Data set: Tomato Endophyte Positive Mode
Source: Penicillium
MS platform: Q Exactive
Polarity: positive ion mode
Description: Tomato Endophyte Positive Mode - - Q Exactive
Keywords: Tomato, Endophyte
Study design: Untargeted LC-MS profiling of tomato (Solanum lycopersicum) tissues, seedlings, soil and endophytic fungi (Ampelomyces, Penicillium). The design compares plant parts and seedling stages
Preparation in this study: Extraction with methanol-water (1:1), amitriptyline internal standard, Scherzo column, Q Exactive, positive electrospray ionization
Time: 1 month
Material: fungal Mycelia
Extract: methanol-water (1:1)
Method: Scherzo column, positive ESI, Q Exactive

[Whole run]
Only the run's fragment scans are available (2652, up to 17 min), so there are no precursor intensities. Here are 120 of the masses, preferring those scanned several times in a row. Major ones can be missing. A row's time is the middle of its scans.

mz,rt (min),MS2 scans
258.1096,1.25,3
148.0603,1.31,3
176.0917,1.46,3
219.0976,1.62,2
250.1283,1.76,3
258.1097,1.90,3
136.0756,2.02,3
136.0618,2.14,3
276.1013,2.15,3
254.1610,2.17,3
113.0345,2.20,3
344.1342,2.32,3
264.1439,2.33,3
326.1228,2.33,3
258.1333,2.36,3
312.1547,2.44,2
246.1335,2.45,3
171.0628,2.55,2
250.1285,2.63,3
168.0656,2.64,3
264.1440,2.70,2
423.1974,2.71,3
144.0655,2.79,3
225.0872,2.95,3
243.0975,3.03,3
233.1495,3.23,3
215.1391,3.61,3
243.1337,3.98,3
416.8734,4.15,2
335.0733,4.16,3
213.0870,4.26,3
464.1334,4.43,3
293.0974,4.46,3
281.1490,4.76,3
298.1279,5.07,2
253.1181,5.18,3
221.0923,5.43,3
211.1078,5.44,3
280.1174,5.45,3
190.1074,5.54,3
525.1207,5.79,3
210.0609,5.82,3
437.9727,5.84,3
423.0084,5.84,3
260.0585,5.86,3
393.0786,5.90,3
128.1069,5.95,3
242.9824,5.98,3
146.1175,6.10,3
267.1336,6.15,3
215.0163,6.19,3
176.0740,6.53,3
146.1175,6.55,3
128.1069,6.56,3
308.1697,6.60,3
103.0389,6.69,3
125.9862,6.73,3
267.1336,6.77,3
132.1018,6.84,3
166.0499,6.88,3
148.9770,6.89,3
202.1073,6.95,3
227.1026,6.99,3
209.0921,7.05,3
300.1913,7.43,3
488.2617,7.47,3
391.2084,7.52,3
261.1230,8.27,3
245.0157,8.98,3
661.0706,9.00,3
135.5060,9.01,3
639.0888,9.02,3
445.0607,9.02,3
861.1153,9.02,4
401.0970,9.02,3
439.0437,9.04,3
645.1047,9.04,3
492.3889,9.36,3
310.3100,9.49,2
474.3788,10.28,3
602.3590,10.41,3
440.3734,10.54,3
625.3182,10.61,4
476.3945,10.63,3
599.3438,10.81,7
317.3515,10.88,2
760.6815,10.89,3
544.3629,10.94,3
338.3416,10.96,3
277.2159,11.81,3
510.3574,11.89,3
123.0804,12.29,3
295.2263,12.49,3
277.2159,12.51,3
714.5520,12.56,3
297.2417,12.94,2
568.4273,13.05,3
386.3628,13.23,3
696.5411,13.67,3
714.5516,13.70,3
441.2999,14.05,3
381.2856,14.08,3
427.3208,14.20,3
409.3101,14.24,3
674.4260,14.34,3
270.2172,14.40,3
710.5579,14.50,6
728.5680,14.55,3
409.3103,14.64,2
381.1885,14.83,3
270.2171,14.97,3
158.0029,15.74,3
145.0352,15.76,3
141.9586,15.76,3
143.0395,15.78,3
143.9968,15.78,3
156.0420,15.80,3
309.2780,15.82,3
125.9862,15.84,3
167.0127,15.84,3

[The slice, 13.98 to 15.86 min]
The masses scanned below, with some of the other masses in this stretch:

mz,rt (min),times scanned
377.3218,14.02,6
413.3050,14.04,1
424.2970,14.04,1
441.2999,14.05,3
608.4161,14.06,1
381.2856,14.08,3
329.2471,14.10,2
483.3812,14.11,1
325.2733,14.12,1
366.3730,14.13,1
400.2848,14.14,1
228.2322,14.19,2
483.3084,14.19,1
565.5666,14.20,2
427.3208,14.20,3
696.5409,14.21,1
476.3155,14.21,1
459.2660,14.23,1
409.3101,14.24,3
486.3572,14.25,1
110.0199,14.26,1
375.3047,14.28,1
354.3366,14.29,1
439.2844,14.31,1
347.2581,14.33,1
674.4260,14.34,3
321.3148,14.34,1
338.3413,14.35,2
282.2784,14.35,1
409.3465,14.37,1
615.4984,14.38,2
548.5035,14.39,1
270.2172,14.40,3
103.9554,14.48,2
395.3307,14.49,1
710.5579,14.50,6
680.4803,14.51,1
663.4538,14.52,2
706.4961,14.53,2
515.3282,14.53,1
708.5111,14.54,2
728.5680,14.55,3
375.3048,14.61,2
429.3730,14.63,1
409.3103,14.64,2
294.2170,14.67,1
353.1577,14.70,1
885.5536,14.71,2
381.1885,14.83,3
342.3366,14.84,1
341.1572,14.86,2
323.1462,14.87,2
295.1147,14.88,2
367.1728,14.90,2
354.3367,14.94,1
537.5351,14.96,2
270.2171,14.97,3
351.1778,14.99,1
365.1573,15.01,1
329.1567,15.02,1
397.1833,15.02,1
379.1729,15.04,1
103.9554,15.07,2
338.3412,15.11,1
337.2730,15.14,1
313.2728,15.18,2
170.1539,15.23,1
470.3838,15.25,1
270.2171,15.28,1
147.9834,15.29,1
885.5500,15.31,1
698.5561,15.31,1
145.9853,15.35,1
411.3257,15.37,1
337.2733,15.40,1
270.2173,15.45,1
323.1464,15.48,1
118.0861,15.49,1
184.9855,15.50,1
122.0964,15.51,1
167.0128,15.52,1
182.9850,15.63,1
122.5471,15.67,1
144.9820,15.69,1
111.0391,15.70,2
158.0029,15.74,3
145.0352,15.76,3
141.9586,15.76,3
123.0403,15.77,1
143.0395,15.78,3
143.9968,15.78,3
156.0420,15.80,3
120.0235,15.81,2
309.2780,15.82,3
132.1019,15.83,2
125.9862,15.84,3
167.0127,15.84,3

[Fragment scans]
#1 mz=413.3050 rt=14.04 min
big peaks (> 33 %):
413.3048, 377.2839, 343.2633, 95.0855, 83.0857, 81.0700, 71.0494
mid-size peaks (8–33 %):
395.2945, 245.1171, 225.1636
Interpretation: Ion formula C27H41O3+; adduct and structure open. Estimated probability 1.00.
Peak formulas, by exact mass:
71.0494: C4H7O+
81.0700: C6H9+
83.0857: C6H11+
95.0855: C7H11+
225.1636: C17H21+ (C10H20O3 lost)
245.1171: C15H17O3+ (C12H24 lost)
343.2633: C23H35O2+ (C4H6O lost)
377.2839: C27H37O+ (2 H2O lost)
395.2945: C27H39O2+ (H2O lost)
413.3048: precursor

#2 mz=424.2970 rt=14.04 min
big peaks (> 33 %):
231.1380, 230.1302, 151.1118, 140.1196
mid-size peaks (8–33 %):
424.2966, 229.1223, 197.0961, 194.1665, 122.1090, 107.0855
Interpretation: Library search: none. Formula candidates: C24H43NO3P+ 0.17. Fragments with one fitting formula: 151.1118 C10H15O+, 107.0855 C8H11+.

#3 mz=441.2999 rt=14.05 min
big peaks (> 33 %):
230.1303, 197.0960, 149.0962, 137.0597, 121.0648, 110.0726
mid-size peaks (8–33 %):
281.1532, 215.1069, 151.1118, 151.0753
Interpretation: Ion C28H41O4+, likely [M+H]+ of C28H40O4; structure open. Estimated probability 0.78.
Structure candidates for C28H40O4 [M+H]+, most likely first:
Steresterone B, CC(C)C(C)C=CC(C)C1CCC2(OO)C3=CC(=O)C4=CC(=O)CCC4(C)C3CCC12C: 0.10
not listed: 0.90
Peak formulas, by exact mass:
121.0648: C8H9O+
137.0597: C8H9O2+
149.0962: C10H13O+
151.0753: C9H11O2+
151.1118: C10H15O+
197.0960: C14H13O+
215.1069: C14H15O2+
230.1303: C15H18O2+•
281.1532: C19H21O2+ (C9H20O2 lost)

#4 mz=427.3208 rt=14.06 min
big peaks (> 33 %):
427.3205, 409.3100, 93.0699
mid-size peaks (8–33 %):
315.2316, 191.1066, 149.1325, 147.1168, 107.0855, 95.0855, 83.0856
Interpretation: Ion formula C28H43O3+; adduct and structure open. Estimated probability 0.99.
Peak formulas, by exact mass:
83.0856: C6H11+
93.0699: C7H9+
95.0855: C7H11+
107.0855: C8H11+
147.1168: C11H15+
149.1325: C11H17+
191.1066: C12H15O2+
315.2316: C21H31O2+ (C7H12O lost)
409.3100: C28H41O2+ (H2O lost)
427.3205: precursor

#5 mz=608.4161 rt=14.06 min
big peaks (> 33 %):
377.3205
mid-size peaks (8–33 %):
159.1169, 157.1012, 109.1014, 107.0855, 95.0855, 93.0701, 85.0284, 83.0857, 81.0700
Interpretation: Ion C34H58NO8+, likely [M+NH4]+ of C34H54O8; structure open. Some main peaks are unassigned, so the spectrum may be mixed.

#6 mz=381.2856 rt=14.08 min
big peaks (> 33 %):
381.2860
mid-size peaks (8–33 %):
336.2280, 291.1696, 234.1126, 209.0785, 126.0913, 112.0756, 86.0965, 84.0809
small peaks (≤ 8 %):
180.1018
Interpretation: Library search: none. No formula scored well. Neutral losses: C2H7N to 336.2280. Fragments with one fitting formula: 126.0913 C7H12NO+, 112.0756 C6H10NO+, 86.0965 C5H12N+, 84.0809 C5H10N+. Commonly read as 86.0965 (leucine or isoleucine immonium), 84.0809 (lysine or pipecolate immonium), though other structures fit.

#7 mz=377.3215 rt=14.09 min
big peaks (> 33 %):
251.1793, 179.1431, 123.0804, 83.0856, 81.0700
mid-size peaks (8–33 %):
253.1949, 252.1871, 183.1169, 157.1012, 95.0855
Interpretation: Best ion formula, uncertain: C28H41+. This scan alone may not settle the call. Estimated probability 0.82.
Peak formulas, by exact mass:
81.0700: C6H9+
83.0856: C6H11+
95.0855: C7H11+
157.1012: C12H13+
183.1169: C14H15+ (C14H26 lost)
251.1793: C19H23+ (C9H18 lost)
252.1871: C19H24+•
253.1949: C19H25+ (C9H16 lost)

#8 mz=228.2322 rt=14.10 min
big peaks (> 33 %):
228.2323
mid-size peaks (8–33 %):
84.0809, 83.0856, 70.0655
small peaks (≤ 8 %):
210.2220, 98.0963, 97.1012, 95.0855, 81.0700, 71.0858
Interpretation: Ion C14H30NO+, likely [M+H]+ of C14H29NO; structure open. Estimated probability 0.97.
Structure candidates for C14H29NO [M+H]+, most likely first:
N-tetradecylidenehydroxylamine, CCCCCCCCCCCCCC=NO: 0.15
not listed: 0.85
Peak formulas, by exact mass:
70.0655: C4H8N+ (C10H22O lost)
71.0858: C5H11+ (C9H19NO lost)
81.0700: C6H9+
83.0856: C6H11+ (C8H19NO lost)
84.0809: C5H10N+ (C9H20O lost)
95.0855: C7H11+
97.1012: C7H13+ (C7H17NO lost)
98.0963: C6H12N+ (C8H18O lost)
210.2220: C14H28N+ (H2O lost)
228.2323: precursor

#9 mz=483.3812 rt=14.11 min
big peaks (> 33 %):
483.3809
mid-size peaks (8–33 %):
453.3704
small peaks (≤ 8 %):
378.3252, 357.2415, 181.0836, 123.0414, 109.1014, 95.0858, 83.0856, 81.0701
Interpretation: Best ion formula, uncertain: C30H52NaO3+. Estimated probability 0.73.
Peak formulas, by exact mass:
81.0701: C6H9+
83.0856: C6H11+
95.0858: C7H11+
109.1014: C8H13+
123.0414: C5H8NaO2+
181.0836: C8H14NaO3+
357.2415: C21H34NaO3+ (C9H18 lost)
453.3704: C29H50NaO2+ (CH2O lost)
483.3809: precursor

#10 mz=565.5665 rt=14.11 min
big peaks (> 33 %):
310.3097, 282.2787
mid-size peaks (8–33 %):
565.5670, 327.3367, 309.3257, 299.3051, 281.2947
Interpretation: [M+H]+ of C36H72N2O2; probably N-[2-(hexadecanoylamino)ethyl]octadecanamide, CCCCCCCCCCCCCCCCCC(=O)NCCNC(=O)CCCCCCCCCCCCCCC or a near isomer. Estimated probability 0.73. Likely class: Fatty Acyls.
Peak formulas, by exact mass:
281.2947: C18H37N2+
282.2787: C18H36NO+
299.3051: C18H39N2O+
309.3257: C20H41N2+
310.3097: C20H40NO+
327.3367: C20H43N2O+
565.5670: precursor

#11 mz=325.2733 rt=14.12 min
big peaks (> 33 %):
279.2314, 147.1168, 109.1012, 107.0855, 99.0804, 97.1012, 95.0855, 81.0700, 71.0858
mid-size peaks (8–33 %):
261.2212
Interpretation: Ion C20H37O3+, likely [M+H]+ of C20H36O3; structure open. Estimated probability 0.85. Likely class: Fatty Acyls.
Peak formulas, by exact mass:
71.0858: C5H11+
81.0700: C6H9+
95.0855: C7H11+
97.1012: C7H13+
99.0804: C6H11O+
107.0855: C8H11+
109.1012: C8H13+
147.1168: C11H15+
261.2212: C18H29O+
279.2314: C18H31O2+ (C2H6O lost)

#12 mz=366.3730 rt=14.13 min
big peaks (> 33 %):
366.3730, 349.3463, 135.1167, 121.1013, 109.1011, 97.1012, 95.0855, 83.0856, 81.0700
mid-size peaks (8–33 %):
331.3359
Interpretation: Ion C24H48NO+, likely [M+H]+ of C24H47NO; structure open. Estimated probability 0.91.
Peak formulas, by exact mass:
81.0700: C6H9+
83.0856: C6H11+
95.0855: C7H11+
97.1012: C7H13+
109.1011: C8H13+
121.1013: C9H13+
135.1167: C10H15+
331.3359: C24H43+ (H2O + NH3 lost)
349.3463: C24H45O+ (NH3 lost)
366.3730: precursor

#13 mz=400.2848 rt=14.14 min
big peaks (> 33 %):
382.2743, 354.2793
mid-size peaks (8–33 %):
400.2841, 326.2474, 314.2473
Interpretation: Ion formula C25H38NO3+; adduct and structure open. Estimated probability 0.99.
Peak formulas, by exact mass:
314.2473: C21H32NO+ (C4H6O2 lost)
326.2474: C22H32NO+ (C3H6O2 lost)
354.2793: C24H36NO+ (CH2O2 lost)
382.2743: C25H36NO2+ (H2O lost)
400.2841: precursor

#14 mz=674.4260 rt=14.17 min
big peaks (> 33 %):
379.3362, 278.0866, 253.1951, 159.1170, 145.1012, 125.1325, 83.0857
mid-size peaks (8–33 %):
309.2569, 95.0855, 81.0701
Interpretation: Best ion formula, uncertain: C38H60NO9+. Estimated probability 0.53.
Peak formulas, by exact mass:
81.0701: C6H9+
83.0857: C6H11+
95.0855: C7H11+
125.1325: C9H17+
145.1012: C11H13+
159.1170: C12H15+
253.1951: C19H25+
278.0866: C10H16NO8+
309.2569: C23H33+
379.3362: C28H43+

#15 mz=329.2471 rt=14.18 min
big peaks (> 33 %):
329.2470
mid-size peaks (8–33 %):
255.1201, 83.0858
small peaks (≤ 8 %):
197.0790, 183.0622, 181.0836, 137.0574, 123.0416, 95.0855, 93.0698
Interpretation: Best ion formula, uncertain: C22H33O2+. Estimated probability 0.82.
Peak formulas, by exact mass:
83.0858: C6H11+
93.0698: C7H9+
95.0855: C7H11+
329.2470: precursor

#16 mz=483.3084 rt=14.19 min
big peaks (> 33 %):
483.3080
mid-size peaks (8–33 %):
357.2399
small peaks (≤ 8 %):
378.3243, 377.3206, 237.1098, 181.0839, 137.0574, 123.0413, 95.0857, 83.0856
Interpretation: Best ion formula, uncertain: C28H44NaO5+. This ion alone may not settle the call. Estimated probability 0.61.
Peak formulas, by exact mass:
83.0856: C6H11+
95.0857: C7H11+
123.0413: C5H8NaO2+
137.0574: C6H10NaO2+
181.0839: C8H14NaO3+
237.1098: C11H18NaO4+
357.2399: C21H34NaO3+ (C7H10O2 lost)
483.3080: precursor

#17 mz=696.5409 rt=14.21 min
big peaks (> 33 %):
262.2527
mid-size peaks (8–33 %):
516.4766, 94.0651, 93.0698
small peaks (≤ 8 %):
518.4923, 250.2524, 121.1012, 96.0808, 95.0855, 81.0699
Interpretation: A weak lead: HexCer 34:3;O2, C40H73NO8, [M+H]+. Estimated probability 0.56.
Peak formulas, by exact mass:
81.0699: C6H9+
93.0698: C7H9+
94.0651: C6H8N+
95.0855: C7H11+
96.0808: C6H10N+
121.1012: C9H13+
250.2524: C17H32N+
262.2527: C18H32N+
516.4766: C34H62NO2+ (C6H12O6 lost)
518.4923: C34H64NO2+ (C6H10O6 lost)

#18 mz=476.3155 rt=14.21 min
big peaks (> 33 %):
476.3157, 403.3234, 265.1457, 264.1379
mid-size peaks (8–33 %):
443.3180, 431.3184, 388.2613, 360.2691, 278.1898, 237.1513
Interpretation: Formula C31H41NO3 ([M+H]+), rings plus double bonds: 12. No structure assigned.
Peak formulas, by exact mass:
237.1513: C17H19N+•
264.1379: C18H18NO+
265.1457: C18H19NO+•
278.1898: C20H24N+ (C11H18O3 lost)
360.2691: C26H34N+ (C5H8O3 lost)
403.3234: C29H41N+•
431.3184: C30H41NO+•
476.3157: precursor

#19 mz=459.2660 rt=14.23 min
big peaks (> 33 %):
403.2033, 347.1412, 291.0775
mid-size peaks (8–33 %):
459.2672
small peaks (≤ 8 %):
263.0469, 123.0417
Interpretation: Best ion formula, uncertain: C27H40O4P+. Estimated probability 0.54.
Peak formulas, by exact mass:
263.0469: C13H12O4P+ (C14H28 lost)
291.0775: C15H16O4P+ (C12H24 lost)
347.1412: C19H24O4P+ (C8H16 lost)
403.2033: C23H32O4P+ (C4H8 lost)
459.2672: precursor

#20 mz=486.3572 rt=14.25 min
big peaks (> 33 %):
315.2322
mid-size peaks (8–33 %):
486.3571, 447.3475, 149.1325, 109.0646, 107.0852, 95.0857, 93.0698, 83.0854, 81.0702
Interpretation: Ion formula C30H48NO4+; adduct and structure open. Estimated probability 0.94.
Peak formulas, by exact mass:
81.0702: C6H9+
83.0854: C6H11+
93.0698: C7H9+
95.0857: C7H11+
107.0852: C8H11+
109.0646: C7H9O+
149.1325: C11H17+
315.2322: C21H31O2+ (C9H17NO2 lost)
447.3475: C28H47O4+ (C2HN lost)
486.3571: precursor

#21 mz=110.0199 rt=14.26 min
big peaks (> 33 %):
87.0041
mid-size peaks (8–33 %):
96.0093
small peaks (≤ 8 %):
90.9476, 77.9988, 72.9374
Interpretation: Reads as inorganic or metal-containing ion. Estimated probability 0.92.

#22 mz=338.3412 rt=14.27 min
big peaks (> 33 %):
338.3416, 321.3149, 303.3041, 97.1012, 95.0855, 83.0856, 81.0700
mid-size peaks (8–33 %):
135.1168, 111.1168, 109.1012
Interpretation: Ion C22H44NO+, likely [M+H]+ of C22H43NO; structure open. Estimated probability 0.98.
Peak formulas, by exact mass:
81.0700: C6H9+
83.0856: C6H11+
95.0855: C7H11+
97.1012: C7H13+
109.1012: C8H13+
111.1168: C8H15+
135.1168: C10H15+
303.3041: C22H39+ (H2O + NH3 lost)
321.3149: C22H41O+ (NH3 lost)
338.3416: precursor

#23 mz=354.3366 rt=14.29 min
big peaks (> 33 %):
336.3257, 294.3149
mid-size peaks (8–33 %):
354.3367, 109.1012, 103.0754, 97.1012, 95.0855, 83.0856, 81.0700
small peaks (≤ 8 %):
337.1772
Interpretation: Ion C22H44NO2+, likely [M+H]+ of C22H43NO2; structure open. Estimated probability 0.84.
Peak formulas, by exact mass:
81.0700: C6H9+
83.0856: C6H11+
95.0855: C7H11+
97.1012: C7H13+
103.0754: C5H11O2+
109.1012: C8H13+
294.3149: C20H40N+ (C2H4O2 lost)
336.3257: C22H42NO+ (H2O lost)
354.3367: precursor

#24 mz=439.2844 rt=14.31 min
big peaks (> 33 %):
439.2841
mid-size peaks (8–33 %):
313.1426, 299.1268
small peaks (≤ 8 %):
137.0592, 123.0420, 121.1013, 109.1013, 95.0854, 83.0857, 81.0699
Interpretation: Best ion formula, uncertain: C28H39O4+. Estimated probability 0.77.
Peak formulas, by exact mass:
81.0699: C6H9+
83.0857: C6H11+
95.0854: C7H11+
109.1013: C8H13+
121.1013: C9H13+
137.0592: C8H9O2+
299.1268: C18H19O4+ (C10H20 lost)
313.1426: C19H21O4+ (C9H18 lost)
439.2841: precursor

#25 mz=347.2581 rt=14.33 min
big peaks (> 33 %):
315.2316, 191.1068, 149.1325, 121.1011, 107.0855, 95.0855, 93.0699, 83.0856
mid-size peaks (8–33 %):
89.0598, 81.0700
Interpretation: Tentatively Volemolide, COC12CCC3(C)C(CCC3C(C)C=CC(C)C(C)C)C1=CC(=O)O2 or a related isomer (C22H34O3, [M+H]+). Estimated probability 0.50.
Structure candidates for C22H34O3 [M+H]+, most likely first:
Volemolide, COC12CCC3(C)C(CCC3C(C)C=CC(C)C(C)C)C1=CC(=O)O2: 0.43
COC(=O)C1=CC(=O)CCC2(C)C1CCC2C(C)C=CC(C)C(C)C: 0.06
Demethylincisterol A5, CC(=CC(C)C1CCC2C3=CC(=O)OC3(O)CCC21C)C(C)C(C)C: 0.04
not listed: 0.47
Peak formulas, by exact mass:
81.0700: C6H9+
83.0856: C6H11+
93.0699: C7H9+
95.0855: C7H11+
107.0855: C8H11+
121.1011: C9H13+
149.1325: C11H17+ (C11H18O3 lost)
191.1068: C12H15O2+ (C10H20O lost)
315.2316: C21H31O2+ (CH4O lost)

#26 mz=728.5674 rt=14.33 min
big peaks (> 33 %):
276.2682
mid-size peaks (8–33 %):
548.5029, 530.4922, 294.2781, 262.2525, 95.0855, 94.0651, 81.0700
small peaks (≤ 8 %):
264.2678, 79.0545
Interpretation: Lipid HexCer 35:2;O3 (C41H77NO9, [M+H]+); chains and positions are not fixed. Estimated probability 0.92.
Peak formulas, by exact mass:
79.0545: C6H7+
81.0700: C6H9+
94.0651: C6H8N+
95.0855: C7H11+
262.2525: C18H32N+
264.2678: C18H34N+
276.2682: C19H34N+
294.2781: C19H36NO+
530.4922: C35H64NO2+ (C6H14O7 lost)
548.5029: C35H66NO3+ (C6H12O6 lost)

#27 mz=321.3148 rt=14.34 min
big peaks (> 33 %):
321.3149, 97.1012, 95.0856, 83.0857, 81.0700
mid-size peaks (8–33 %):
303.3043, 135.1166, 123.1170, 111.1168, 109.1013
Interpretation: Appears at about the same time as scan 22, and together they fit one molecule, C22H43NO, as [M+H]+ there and [M+H-NH3]+ here. That would make the ion C22H41O+.
Peak formulas, by exact mass:
81.0700: C6H9+
83.0857: C6H11+
95.0856: C7H11+
97.1012: C7H13+
109.1013: C8H13+
111.1168: C8H15+
123.1170: C9H15+ (C13H26O lost)
135.1166: C10H15+ (C12H26O lost)
303.3043: C22H39+ (H2O lost)
321.3149: precursor

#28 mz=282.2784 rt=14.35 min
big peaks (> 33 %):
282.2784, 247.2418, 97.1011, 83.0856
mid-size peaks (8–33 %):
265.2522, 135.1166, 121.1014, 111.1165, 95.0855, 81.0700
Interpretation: Ion formula C18H36NO+; adduct and structure open. Estimated probability 1.00. Likely class: Fatty Acyls. Possibly formed in the source.
Peak formulas, by exact mass:
81.0700: C6H9+
83.0856: C6H11+ (C12H25NO lost)
95.0855: C7H11+ (C11H25NO lost)
97.1011: C7H13+ (C11H23NO lost)
111.1165: C8H15+ (C10H21NO lost)
121.1014: C9H13+
135.1166: C10H15+
247.2418: C18H31+ (H2O + NH3 lost)
265.2522: C18H33O+ (NH3 lost)
282.2784: precursor

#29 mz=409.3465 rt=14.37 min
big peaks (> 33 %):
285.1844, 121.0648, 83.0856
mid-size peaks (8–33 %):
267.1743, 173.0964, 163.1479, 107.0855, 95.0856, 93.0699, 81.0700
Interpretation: Ion C29H45O+, likely [M+H]+ of C29H44O; structure open. Estimated probability 0.89. Likely class: Steroids and steroid derivatives.
Structure candidates for C29H44O [M+H]+, most likely first:
CCC(C=CC(C)C1CCC2C3CCC4=CC(=O)C=CC4(C)C3CCC12C)C(C)C: 0.53
CCC(C=CC(C)C1CCC2C3CCC4=CC=CC(=O)C4(C)C3CCC12C)C(C)C: 0.07
CCC(C=CC(C)C1CCC2C3CC(=O)C4=CC=CCC4(C)C3CCC12C)C(C)C: 0.04
not listed: 0.36
Peak formulas, by exact mass:
81.0700: C6H9+
83.0856: C6H11+
93.0699: C7H9+
95.0856: C7H11+
107.0855: C8H11+
121.0648: C8H9O+
163.1479: C12H19+
173.0964: C12H13O+
267.1743: C19H23O+ (C10H22 lost)

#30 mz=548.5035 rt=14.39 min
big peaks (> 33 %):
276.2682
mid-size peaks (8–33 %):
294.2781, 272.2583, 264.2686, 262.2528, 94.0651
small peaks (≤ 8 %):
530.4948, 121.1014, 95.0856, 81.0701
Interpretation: Ion C35H66NO3+, likely [M+H]+ of C35H65NO3; structure open. Estimated probability 0.94.
Peak formulas, by exact mass:
81.0701: C6H9+
94.0651: C6H8N+
95.0856: C7H11+
121.1014: C9H13+
262.2528: C18H32N+
264.2686: C18H34N+
272.2583: C16H34NO2+
276.2682: C19H34N+
294.2781: C19H36NO+
530.4948: C35H64NO2+ (H2O lost)

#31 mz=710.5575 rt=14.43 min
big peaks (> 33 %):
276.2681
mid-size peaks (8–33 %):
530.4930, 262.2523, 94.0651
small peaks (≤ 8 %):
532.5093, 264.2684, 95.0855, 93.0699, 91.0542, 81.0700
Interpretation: Ion formula C41H76NO8+; adduct and structure open. Estimated probability 0.95.
Peak formulas, by exact mass:
81.0700: C6H9+
91.0542: C7H7+
93.0699: C7H9+
94.0651: C6H8N+
95.0855: C7H11+
262.2523: C18H32N+
264.2684: C18H34N+
276.2681: C19H34N+
530.4930: C35H64NO2+ (C6H12O6 lost)
532.5093: C35H66NO2+ (C6H10O6 lost)

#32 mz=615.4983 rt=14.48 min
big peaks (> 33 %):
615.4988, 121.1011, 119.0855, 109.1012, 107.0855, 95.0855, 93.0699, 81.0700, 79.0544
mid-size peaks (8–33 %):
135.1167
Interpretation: Ion formula C39H67O5+; adduct and structure open. Estimated probability 0.99.
Peak formulas, by exact mass:
79.0544: C6H7+
81.0700: C6H9+
93.0699: C7H9+
95.0855: C7H11+
107.0855: C8H11+
109.1012: C8H13+
119.0855: C9H11+
121.1011: C9H13+
135.1167: C10H15+
615.4988: precursor

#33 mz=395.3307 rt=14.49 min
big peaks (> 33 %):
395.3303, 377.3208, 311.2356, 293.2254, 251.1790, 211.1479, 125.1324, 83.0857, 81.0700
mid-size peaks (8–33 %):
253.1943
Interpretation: Ion formula C28H43O+; adduct and structure open. Estimated probability 1.00.
Structure candidates for C28H42O [M+H]+, most likely first:
CC(C)C(C)C=CC(C)C1CC=C2C3=C(CCC21C)C1(C)CCC(O)CC1=CC3: 0.10
not listed: 0.90
Peak formulas, by exact mass:
81.0700: C6H9+
83.0857: C6H11+
125.1324: C9H17+
211.1479: C16H19+ (C12H24O lost)
251.1790: C19H23+ (C9H20O lost)
253.1943: C19H25+ (C9H18O lost)
293.2254: C22H29+ (C6H14O lost)
377.3208: C28H41+ (H2O lost)
395.3303: precursor

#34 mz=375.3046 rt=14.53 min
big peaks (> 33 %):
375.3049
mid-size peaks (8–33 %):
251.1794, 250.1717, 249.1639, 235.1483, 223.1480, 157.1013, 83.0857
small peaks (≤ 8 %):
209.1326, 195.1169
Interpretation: Ion formula C28H39+; adduct and structure open. Estimated probability 0.95.
Peak formulas, by exact mass:
83.0857: C6H11+
157.1013: C12H13+
195.1169: C15H15+ (C13H24 lost)
209.1326: C16H17+ (C12H22 lost)
223.1480: C17H19+ (C11H20 lost)
235.1483: C18H19+ (C10H20 lost)
249.1639: C19H21+ (C9H18 lost)
250.1717: C19H22+•
251.1794: C19H23+ (C9H16 lost)
375.3049: precursor

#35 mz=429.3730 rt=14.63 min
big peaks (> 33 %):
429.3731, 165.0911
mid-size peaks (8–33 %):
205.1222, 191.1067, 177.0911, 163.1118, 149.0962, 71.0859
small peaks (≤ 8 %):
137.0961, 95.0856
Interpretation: Ion formula C29H49O2+; adduct and structure open. Estimated probability 0.98. Likely class: Prenol lipids.
Peak formulas, by exact mass:
71.0859: C5H11+
95.0856: C7H11+
137.0961: C9H13O+
149.0962: C10H13O+
163.1118: C11H15O+
165.0911: C10H13O2+
177.0911: C11H13O2+
191.1067: C12H15O2+
205.1222: C13H17O2+
429.3731: precursor

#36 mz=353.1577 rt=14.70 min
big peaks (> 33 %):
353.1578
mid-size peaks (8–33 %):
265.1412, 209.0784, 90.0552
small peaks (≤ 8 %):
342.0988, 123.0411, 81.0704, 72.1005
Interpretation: Ion C16H26NaO7+, likely [M+Na]+ of C16H26O7; structure open. This scan alone may not settle the call. Estimated probability 0.77.
Peak formulas, by exact mass:
81.0704: C6H9+
123.0411: C5H8NaO2+
209.0784: C9H14NaO4+ (C7H12O3 lost)
265.1412: C13H22NaO4+ (C3H4O3 lost)
353.1578: precursor

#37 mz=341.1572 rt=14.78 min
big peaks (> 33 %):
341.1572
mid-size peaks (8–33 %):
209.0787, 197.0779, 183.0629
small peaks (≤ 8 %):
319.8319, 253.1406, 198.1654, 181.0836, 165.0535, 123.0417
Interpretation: Best ion formula, uncertain: C15H26NaO7+. Estimated probability 0.60.
Peak formulas, by exact mass:
123.0417: C5H8NaO2+
181.0836: C8H14NaO3+ (C7H12O4 lost)
183.0629: C7H12NaO4+ (C8H14O3 lost)
197.0779: C8H14NaO4+ (C7H12O3 lost)
209.0787: C9H14NaO4+ (C6H12O3 lost)
253.1406: C12H22NaO4+ (C3H4O3 lost)
341.1572: precursor

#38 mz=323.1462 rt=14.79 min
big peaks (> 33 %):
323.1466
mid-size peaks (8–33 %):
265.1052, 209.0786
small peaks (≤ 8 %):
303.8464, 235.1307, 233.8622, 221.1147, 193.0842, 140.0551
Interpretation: Ion C15H24NaO6+, likely [M+Na]+ of C15H24O6; structure open. Estimated probability 0.93.
Structure candidates for C15H24O6 [M+Na]+, most likely first:
C=CCOC1C(C2COC(C)(C)O2)OC2OC(C)(C)OC21: 0.06
C=CCC1(O)C(C2COC(C)(C)O2)OC2OC(C)(C)OC21: 0.06
C=CC1(O)C2OC(C)(C)OC2OC1(C)C1COC(C)(C)O1: 0.03
not listed: 0.85
Peak formulas, by exact mass:
193.0842: C9H14NaO3+ (C6H10O3 lost)
209.0786: C9H14NaO4+ (C6H10O2 lost)
221.1147: C11H18NaO3+ (C4H6O3 lost)
235.1307: C12H20NaO3+ (C3H4O3 lost)
265.1052: C12H18NaO5+ (C3H6O lost)
323.1466: precursor

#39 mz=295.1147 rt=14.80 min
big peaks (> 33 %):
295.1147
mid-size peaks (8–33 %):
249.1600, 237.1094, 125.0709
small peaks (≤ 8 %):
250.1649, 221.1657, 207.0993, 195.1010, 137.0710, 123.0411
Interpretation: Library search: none. No formula scored well. Fragments with one fitting formula: 137.0710 C7H9N2O+, 125.0709 C6H9N2O+.

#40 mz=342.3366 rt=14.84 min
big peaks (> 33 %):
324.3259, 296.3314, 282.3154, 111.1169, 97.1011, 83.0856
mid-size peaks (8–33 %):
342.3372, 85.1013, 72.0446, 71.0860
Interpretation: Ion C21H44NO2+, likely [M+H]+ of C21H43NO2; structure open. Estimated probability 0.95.
Peak formulas, by exact mass:
71.0860: C5H11+
72.0446: C3H6NO+
83.0856: C6H11+
85.1013: C6H13+
97.1011: C7H13+
111.1169: C8H15+
282.3154: C19H40N+ (C2H4O2 lost)
296.3314: C20H42N+ (CH2O2 lost)
324.3259: C21H42NO+ (H2O lost)
342.3372: precursor

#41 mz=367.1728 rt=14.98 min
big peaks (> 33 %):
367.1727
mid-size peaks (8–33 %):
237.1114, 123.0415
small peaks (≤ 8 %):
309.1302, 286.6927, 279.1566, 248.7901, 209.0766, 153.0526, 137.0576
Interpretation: Best ion formula, uncertain: C17H28NaO7+. Estimated probability 0.55.
Peak formulas, by exact mass:
123.0415: C5H8NaO2+
137.0576: C6H10NaO2+
153.0526: C6H10NaO3+
237.1114: C13H17O4+
279.1566: C14H24NaO4+ (C3H4O3 lost)
309.1302: C14H22NaO6+ (C3H6O lost)
367.1727: precursor

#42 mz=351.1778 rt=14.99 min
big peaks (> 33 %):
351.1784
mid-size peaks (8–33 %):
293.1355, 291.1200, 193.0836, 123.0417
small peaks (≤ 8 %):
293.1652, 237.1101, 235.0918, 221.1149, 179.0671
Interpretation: Ion C17H28NaO6+, likely [M+Na]+ of C17H28O6; structure open. Estimated probability 0.82.
Peak formulas, by exact mass:
123.0417: C5H8NaO2+
179.0671: C8H12NaO3+ (C9H16O3 lost)
193.0836: C9H14NaO3+ (C8H14O3 lost)
221.1149: C11H18NaO3+ (C6H10O3 lost)
237.1101: C11H18NaO4+ (C6H10O2 lost)
291.1200: C14H20NaO5+ (C3H8O lost)
293.1355: C14H22NaO5+ (C3H6O lost)
351.1784: precursor

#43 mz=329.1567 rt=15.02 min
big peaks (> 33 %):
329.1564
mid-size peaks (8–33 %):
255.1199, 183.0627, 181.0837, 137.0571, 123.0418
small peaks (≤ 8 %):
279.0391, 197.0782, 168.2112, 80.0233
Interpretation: Ion C14H26NaO7+, likely [M+Na]+ of C14H26O7; structure open. Estimated probability 0.81.
Peak formulas, by exact mass:
123.0418: C5H8NaO2+
137.0571: C6H10NaO2+ (C8H16O5 lost)
181.0837: C8H14NaO3+ (C6H12O4 lost)
183.0627: C7H12NaO4+ (C7H14O3 lost)
197.0782: C8H14NaO4+ (C6H12O3 lost)
255.1199: C11H20NaO5+ (C3H6O2 lost)
329.1564: precursor

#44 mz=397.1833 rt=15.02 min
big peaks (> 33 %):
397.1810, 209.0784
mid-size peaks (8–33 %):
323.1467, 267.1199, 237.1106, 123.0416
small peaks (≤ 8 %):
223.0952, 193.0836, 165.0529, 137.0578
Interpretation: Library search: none. Formula candidates: C18H30NaO8+ 0.60. If right, neutral C18H30O8, [M+Na]+. If C18H30NaO8+: assigned product ions: 323.1467 C15H24NaO6+, 267.1199 C12H20NaO5+, 237.1106 C11H18NaO4+, 209.0784 C9H14NaO4+, 193.0836 C9H14NaO3+, 165.0529 C7H10NaO3+, 137.0578 C6H10NaO2+, 123.0416 C5H8NaO2+.

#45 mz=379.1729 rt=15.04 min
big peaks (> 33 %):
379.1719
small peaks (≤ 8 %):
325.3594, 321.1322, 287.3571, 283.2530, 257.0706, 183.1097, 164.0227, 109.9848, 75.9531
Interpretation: Ion formula C18H28NaO7+; adduct and structure open. This ion alone may not settle the call.

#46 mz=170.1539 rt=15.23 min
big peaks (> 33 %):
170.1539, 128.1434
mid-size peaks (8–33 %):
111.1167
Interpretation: Ion C10H20NO+, likely [M+H]+ of C10H19NO; structure open. Estimated probability 0.93.
Peak formulas, by exact mass:
111.1167: C8H15+ (C2H5NO lost)
128.1434: C8H18N+ (C2H2O lost)
170.1539: precursor

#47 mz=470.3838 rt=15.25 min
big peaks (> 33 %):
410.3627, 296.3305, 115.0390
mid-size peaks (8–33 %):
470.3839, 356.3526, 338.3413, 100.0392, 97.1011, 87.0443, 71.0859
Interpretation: Best ion formula, uncertain: C27H52NO5+. Estimated probability 0.83.
Peak formulas, by exact mass:
71.0859: C5H11+
87.0443: C4H7O2+
97.1011: C7H13+
100.0392: C4H6NO2+
115.0390: C5H7O3+
296.3305: C20H42N+ (C7H10O5 lost)
338.3413: C22H44NO+ (C5H8O4 lost)
356.3526: C22H46NO2+ (C5H6O3 lost)
410.3627: C25H48NO3+ (C2H4O2 lost)
470.3839: precursor

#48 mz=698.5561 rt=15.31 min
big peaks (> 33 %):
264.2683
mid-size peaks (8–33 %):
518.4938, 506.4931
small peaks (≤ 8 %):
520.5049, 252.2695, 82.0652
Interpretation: The fragments point to hexosylceramide: HexCer 18:1;O2/16:1, C40H75NO8, [M+H]+. Double-bond positions are not determined.
Peak formulas, by exact mass:
82.0652: C5H8N+
264.2683: C18H34N+
506.4931: C33H64NO2+ (C7H12O6 lost)
518.4938: C34H64NO2+ (C6H12O6 lost)

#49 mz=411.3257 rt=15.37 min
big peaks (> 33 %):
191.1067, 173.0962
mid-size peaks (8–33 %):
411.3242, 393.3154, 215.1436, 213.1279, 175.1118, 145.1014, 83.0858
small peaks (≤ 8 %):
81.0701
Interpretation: Ion formula C28H43O2+; adduct and structure open. Estimated probability 1.00.
Peak formulas, by exact mass:
81.0701: C6H9+
83.0858: C6H11+
145.1014: C11H13+
173.0962: C12H13O+
175.1118: C12H15O+
191.1067: C12H15O2+
213.1279: C15H17O+ (C13H26O lost)
215.1436: C15H19O+ (C13H24O lost)
393.3154: C28H41O+ (H2O lost)
411.3242: precursor

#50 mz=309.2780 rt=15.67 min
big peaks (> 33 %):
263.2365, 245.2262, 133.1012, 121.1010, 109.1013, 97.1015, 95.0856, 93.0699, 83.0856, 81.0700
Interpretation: FA 18:2 ethyl ester, C20H36O2, [M+H]+ (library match).
Peak formulas, by exact mass:
81.0700: C6H9+
83.0856: C6H11+
93.0699: C7H9+
95.0856: C7H11+
97.1015: C7H13+
109.1013: C8H13+
121.1010: C9H13+ (C11H24O2 lost)
133.1012: C10H13+
245.2262: C18H29+
263.2365: C18H31O+ (C2H6O lost)

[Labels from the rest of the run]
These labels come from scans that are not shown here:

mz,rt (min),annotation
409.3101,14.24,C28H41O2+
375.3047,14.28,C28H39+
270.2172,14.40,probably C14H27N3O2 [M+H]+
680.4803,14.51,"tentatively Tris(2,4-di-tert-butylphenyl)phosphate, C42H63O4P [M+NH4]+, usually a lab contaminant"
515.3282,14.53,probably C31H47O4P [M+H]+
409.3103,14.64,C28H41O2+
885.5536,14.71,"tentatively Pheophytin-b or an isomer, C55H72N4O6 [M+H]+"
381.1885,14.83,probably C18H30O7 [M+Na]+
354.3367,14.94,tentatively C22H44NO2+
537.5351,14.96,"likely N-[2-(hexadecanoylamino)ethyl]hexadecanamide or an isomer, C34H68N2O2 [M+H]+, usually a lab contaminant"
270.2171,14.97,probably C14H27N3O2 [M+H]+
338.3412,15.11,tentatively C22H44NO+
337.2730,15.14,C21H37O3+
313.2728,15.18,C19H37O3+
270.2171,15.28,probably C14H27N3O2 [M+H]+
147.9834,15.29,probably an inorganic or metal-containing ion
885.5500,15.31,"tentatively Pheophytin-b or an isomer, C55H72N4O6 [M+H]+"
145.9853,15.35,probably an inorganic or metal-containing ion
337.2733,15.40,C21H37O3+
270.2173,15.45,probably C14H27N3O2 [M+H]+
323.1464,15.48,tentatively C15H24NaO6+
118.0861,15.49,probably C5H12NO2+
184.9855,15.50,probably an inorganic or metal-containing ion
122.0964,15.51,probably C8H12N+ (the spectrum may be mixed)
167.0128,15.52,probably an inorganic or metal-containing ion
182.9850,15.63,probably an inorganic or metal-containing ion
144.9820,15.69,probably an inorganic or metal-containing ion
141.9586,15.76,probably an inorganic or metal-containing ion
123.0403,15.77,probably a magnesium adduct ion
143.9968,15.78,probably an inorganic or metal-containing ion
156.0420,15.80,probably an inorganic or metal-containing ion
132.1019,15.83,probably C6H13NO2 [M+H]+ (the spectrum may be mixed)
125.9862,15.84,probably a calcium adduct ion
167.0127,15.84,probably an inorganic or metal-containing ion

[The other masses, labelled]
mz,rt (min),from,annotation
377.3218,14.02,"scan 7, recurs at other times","tentatively C28H41+ (perhaps background, or a peak's tail)"
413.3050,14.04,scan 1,C27H41O3+
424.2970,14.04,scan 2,no label
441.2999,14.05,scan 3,probably C28H40O4 [M+H]+
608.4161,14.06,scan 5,probably C34H54O8 [M+NH4]+ (the spectrum may be mixed)
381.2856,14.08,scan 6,no label
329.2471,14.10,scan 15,tentatively C22H33O2+
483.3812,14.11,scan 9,tentatively C30H52NaO3+
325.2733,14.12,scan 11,probably C20H36O3 [M+H]+
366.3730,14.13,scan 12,probably C24H47NO [M+H]+
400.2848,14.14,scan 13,C25H38NO3+
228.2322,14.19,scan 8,probably C14H29NO [M+H]+
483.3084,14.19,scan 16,tentatively C28H44NaO5+
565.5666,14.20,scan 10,"likely N-[2-(hexadecanoylamino)ethyl]octadecanamide or an isomer, C36H72N2O2 [M+H]+, usually a lab contaminant"
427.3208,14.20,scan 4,C28H43O3+
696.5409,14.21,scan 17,"tentatively HexCer 34:3;O2, C40H73NO8 [M+H]+"
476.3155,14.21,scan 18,probably C31H41NO3 [M+H]+
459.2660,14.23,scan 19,tentatively C27H40O4P+
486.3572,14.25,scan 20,C30H48NO4+
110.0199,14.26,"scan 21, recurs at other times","probably an inorganic or metal-containing ion (perhaps background, or a peak's tail)"
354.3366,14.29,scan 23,probably C22H43NO2 [M+H]+
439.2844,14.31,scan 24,tentatively C28H39O4+
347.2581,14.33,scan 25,"tentatively Volemolide or an isomer, C22H34O3 [M+H]+"
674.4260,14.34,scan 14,tentatively C38H60NO9+
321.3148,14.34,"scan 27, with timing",probably [M+H-NH3]+ of the molecule that gives 338.3413 (C22H43NO)
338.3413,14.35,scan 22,probably C22H43NO [M+H]+
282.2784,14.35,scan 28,C18H36NO+
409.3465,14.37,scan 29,probably C29H44O [M+H]+
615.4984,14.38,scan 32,C39H67O5+
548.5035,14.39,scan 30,probably C35H65NO3 [M+H]+
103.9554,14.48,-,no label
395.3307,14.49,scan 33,C28H43O+
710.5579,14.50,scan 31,C41H76NO8+
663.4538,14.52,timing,"probably [M+H]+ of the molecule that gives 680.4803 (tentatively Tris(2,4-di-tert-butylphenyl)phosphate), usually a lab contaminant"
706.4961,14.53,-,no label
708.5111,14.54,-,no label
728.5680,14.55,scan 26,"HexCer 35:2;O3, C41H77NO9 [M+H]+"
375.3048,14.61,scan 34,C28H39+
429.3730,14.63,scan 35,C29H49O2+
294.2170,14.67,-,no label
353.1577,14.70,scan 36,probably C16H26O7 [M+Na]+
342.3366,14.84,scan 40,probably C21H43NO2 [M+H]+
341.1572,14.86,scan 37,tentatively C15H26NaO7+
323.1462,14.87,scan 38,probably C15H24O6 [M+Na]+
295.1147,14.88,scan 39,no label
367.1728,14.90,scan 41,tentatively C17H28NaO7+
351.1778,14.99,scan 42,probably C17H28O6 [M+Na]+
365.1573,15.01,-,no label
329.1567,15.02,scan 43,probably C14H26O7 [M+Na]+
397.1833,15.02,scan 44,no label
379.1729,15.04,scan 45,probably C18H28NaO7+
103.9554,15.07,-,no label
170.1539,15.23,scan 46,probably C10H19NO [M+H]+
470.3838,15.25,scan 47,tentatively C27H52NO5+
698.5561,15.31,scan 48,"HexCer 18:1;O2/16:1, C40H75NO8 [M+H]+"
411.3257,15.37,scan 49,C28H43O2+
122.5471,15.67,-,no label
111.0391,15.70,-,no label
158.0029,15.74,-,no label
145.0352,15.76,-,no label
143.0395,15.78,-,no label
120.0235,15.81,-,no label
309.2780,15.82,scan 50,"putatively FA 18:2 ethyl ester, C20H36O2 [M+H]+"

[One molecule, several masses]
- At 14.35 min, 2 masses probably come from one molecule, C22H43NO: 338.3413 [M+H]+ and 321.3148 [M+H-NH3]+.
- At 14.51 min, 2 masses probably come from one molecule, tentatively Tris(2,4-di-tert-butylphenyl)phosphate (C42H63O4P), usually a lab contaminant: 680.4803 [M+NH4]+ and 663.4538 [M+H]+.